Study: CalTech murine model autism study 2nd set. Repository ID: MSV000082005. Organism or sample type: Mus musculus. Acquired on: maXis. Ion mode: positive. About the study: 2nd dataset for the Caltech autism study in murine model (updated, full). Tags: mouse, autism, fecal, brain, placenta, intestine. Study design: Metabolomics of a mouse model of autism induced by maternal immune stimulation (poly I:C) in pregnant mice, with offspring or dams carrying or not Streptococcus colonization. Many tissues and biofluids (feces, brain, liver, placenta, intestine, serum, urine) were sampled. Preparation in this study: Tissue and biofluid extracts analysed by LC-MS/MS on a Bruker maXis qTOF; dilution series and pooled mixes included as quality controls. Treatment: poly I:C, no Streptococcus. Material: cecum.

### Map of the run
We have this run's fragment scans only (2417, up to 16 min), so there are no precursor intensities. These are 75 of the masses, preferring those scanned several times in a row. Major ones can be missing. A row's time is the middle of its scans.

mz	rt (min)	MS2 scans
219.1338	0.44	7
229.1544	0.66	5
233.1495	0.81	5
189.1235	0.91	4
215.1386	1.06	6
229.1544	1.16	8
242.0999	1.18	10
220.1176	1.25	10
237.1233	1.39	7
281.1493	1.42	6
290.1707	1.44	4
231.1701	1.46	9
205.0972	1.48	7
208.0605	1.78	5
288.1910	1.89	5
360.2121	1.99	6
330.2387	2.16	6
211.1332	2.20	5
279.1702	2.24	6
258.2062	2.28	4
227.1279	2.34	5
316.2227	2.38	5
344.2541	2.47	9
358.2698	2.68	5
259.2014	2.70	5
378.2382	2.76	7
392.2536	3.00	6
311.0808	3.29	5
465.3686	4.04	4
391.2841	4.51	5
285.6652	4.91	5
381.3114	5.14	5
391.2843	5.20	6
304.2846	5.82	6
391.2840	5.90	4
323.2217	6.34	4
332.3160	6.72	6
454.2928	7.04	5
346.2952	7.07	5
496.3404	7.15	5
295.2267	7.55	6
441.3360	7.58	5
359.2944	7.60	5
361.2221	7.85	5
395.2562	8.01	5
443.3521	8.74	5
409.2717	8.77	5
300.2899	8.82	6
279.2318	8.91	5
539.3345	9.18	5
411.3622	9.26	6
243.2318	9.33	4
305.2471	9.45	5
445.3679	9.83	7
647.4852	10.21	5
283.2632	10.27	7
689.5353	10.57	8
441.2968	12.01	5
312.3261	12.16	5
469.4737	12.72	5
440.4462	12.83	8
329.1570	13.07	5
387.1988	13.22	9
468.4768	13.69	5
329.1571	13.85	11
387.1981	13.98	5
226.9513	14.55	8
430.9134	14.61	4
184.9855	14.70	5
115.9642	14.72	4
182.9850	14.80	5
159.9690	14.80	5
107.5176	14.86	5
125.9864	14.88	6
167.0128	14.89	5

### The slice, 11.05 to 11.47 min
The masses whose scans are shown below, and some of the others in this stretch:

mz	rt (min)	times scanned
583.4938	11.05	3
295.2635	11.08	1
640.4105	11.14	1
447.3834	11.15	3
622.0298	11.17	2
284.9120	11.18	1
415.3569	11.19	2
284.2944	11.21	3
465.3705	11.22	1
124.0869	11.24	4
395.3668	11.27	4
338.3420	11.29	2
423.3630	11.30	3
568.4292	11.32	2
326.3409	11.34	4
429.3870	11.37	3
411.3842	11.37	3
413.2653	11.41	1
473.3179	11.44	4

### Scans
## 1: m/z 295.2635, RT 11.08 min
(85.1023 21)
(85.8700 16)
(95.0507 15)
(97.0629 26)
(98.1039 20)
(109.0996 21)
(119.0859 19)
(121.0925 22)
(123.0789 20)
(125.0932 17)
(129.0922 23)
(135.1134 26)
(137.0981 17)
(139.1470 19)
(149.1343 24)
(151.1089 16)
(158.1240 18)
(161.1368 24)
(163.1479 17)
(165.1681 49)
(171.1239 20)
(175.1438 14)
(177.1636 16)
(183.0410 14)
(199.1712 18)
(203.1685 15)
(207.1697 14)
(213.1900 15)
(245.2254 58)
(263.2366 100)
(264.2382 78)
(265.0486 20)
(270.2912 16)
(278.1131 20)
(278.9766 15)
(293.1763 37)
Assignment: Neutral losses: CH4O to 263.2366. Small ions: 163.1479 C12H19+. No confident formula. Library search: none.

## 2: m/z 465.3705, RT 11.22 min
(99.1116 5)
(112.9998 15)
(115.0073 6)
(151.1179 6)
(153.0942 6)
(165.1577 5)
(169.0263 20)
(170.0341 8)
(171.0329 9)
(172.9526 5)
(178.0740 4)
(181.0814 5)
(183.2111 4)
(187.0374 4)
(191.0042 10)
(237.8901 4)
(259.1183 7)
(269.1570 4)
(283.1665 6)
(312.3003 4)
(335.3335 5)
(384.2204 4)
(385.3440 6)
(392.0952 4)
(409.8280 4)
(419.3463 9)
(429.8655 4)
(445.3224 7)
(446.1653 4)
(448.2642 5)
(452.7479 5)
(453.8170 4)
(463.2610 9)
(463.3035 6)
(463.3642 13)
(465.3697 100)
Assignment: [M+Na]+ of C30H50O2; best candidate, uncertain: Betulin, C=C(C)C1CCC2(CO)CCC3(C)C(CCC4C5(C)CCC(O)C(C)(C)C5CCC43C)C12.

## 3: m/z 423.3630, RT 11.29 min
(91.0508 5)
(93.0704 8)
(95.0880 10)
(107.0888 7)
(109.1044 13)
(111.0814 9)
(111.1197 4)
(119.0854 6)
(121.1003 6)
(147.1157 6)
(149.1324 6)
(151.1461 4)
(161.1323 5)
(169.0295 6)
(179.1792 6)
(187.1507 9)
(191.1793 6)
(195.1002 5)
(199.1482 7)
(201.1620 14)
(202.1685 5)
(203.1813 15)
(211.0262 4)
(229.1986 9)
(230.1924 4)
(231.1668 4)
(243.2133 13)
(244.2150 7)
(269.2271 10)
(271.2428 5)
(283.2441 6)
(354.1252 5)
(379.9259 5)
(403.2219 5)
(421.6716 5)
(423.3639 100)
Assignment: Ion formula probably C30H47O+. A better scan would help confirm this.

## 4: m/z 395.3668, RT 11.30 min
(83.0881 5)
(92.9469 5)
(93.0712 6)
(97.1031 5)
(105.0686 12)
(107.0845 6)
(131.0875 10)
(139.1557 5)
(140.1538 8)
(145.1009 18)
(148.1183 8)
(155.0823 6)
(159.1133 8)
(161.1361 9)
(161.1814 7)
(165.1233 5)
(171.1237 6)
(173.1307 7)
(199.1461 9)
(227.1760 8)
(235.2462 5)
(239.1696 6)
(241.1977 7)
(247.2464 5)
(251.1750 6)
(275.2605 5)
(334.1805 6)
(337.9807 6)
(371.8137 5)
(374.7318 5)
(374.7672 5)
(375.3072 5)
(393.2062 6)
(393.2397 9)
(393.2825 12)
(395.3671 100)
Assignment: Ion formula probably C29H47+. A better scan would help confirm this.

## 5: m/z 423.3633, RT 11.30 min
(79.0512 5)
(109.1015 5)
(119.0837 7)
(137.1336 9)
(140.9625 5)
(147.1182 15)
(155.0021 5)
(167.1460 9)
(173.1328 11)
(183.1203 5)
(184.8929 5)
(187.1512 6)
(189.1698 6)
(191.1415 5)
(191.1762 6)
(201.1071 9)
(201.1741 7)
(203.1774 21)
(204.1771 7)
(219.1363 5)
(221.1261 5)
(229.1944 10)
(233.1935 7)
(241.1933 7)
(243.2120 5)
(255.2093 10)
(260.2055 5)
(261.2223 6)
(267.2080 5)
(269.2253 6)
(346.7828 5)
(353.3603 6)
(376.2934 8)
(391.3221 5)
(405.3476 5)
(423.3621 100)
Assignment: Ion formula probably C30H47O+. A better scan would help confirm this.

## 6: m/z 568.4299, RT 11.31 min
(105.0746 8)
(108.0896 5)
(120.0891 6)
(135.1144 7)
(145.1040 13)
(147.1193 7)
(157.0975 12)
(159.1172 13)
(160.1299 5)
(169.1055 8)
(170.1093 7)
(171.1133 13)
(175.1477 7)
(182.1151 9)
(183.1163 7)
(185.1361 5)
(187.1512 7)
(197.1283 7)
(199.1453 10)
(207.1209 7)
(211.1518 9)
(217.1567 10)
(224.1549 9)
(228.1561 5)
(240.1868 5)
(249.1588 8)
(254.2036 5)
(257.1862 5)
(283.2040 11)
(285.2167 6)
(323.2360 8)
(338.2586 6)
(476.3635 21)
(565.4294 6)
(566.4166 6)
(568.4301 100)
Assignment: Small ions: 171.1133 C8H15N2O2+, 159.1172 C12H15+, 157.0975 C7H13N2O2+. No confident formula. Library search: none.

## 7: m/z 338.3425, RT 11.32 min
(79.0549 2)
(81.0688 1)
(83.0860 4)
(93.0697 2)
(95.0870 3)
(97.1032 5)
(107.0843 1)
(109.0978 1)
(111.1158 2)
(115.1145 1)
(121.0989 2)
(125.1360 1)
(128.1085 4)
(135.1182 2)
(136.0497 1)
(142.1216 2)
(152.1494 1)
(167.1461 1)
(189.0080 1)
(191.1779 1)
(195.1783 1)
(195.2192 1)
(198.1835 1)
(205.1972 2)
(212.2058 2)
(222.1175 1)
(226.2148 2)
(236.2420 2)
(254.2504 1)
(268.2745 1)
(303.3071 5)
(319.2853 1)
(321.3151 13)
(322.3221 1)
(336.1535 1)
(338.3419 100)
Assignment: Ion formula probably C22H44NO+.

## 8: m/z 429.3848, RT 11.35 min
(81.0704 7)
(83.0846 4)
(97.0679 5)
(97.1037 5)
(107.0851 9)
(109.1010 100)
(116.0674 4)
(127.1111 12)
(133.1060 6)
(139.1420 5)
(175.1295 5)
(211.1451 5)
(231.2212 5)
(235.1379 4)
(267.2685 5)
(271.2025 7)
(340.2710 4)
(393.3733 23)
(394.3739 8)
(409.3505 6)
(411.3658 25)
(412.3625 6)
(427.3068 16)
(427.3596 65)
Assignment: Small ions: 109.1010 C8H13+, 107.0851 C8H11+, 81.0704 C6H9+. No confident formula. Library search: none.

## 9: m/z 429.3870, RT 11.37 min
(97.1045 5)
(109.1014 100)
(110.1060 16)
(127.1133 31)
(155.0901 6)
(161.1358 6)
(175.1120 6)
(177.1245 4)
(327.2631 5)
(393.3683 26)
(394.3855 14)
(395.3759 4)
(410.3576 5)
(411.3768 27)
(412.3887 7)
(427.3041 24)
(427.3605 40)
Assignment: Neutral losses: H2O to 411.3768. Small ions: 109.1014 C8H13+. No confident formula. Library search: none.

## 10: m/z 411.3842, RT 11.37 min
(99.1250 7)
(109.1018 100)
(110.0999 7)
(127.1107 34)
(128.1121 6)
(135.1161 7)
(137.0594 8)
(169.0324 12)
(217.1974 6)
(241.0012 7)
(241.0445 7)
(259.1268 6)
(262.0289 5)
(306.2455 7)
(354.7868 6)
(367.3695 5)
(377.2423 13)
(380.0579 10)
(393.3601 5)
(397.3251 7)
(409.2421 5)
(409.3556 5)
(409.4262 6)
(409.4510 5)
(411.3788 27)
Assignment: Composition C26H51O3+; not identified further. A better scan would help confirm this.
Possible structures for C26H50O3 [M+H]+ (probability):
- 4-(oxolan-2-yl)butan-2-yl octadecanoate, CCCCCCCCCCCCCCCCCC(=O)OC(C)CCC1CCCO1: 11%
- something else: 89%
Peak assignments:
- 411.3788: precursor
- 135.1161: C10H15+
- 109.1018: C8H13+

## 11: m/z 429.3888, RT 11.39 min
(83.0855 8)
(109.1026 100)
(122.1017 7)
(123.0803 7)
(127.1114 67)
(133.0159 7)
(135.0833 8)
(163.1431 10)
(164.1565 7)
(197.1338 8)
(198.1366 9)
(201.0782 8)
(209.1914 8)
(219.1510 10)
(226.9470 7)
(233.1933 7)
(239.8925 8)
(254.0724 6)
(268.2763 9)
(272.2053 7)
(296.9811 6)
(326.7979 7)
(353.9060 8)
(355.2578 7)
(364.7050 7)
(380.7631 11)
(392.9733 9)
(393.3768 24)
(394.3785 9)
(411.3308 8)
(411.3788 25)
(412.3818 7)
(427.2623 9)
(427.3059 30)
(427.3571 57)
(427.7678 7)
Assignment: Neutral losses: H2O to 411.3788. Small ions: 127.1114 C8H15O+, 123.0803 C8H11O+, 83.0855 C6H11+. No confident formula. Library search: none.

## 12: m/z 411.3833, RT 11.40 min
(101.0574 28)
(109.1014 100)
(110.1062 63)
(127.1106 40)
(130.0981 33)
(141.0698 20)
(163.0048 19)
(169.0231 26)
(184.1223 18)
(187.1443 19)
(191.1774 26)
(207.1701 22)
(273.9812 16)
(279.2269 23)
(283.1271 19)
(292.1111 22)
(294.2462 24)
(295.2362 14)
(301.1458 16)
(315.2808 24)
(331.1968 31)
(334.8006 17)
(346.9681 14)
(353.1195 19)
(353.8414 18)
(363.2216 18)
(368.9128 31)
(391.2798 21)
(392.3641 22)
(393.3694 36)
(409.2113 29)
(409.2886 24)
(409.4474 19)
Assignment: Ion formula probably C26H51O3+. Some main peaks are unassigned, so the spectrum may be mixed.

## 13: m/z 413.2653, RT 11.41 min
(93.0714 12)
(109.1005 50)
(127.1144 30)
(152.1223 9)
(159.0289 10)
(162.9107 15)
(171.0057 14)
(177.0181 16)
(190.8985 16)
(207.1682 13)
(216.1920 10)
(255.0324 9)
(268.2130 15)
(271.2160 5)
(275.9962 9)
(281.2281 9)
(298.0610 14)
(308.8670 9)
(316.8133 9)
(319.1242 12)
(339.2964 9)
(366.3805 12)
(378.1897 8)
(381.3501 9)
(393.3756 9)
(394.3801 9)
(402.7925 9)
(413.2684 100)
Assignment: Ion formula probably C24H38NaO4+. A better scan would help confirm this.

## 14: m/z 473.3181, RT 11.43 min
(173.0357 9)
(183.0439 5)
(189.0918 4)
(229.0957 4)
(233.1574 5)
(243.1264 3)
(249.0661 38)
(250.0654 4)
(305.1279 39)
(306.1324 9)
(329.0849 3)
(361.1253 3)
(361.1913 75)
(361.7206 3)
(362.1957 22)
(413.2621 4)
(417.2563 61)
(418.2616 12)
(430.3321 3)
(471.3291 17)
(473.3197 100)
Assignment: C29H46O3P+; most likely C29H45O3P as [M+H]+. No structure assigned.

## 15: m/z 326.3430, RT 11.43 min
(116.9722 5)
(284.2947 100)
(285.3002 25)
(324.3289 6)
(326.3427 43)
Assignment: Ion formula probably C21H44NO+. A better scan would help confirm this.
Peak assignments:
- 326.3427: precursor
- 284.2947: C18H38NO+

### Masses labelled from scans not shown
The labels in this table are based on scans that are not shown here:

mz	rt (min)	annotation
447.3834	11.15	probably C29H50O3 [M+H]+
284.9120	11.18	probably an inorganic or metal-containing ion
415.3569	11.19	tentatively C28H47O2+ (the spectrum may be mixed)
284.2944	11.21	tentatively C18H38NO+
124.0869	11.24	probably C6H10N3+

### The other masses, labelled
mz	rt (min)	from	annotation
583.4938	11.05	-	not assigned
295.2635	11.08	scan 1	not assigned
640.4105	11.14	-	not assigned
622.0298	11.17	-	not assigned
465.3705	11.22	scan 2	tentatively Betulin, C30H50O2 [M+Na]+
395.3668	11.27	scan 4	tentatively C29H47+
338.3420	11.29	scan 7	tentatively C22H44NO+
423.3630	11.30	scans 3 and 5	tentatively C30H47O+
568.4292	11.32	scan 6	not assigned
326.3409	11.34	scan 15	tentatively C21H44NO+
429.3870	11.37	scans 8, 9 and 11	not assigned
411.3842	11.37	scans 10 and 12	probably C26H51O3+
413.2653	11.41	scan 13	tentatively C24H38NaO4+
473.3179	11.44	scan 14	probably C29H45O3P [M+H]+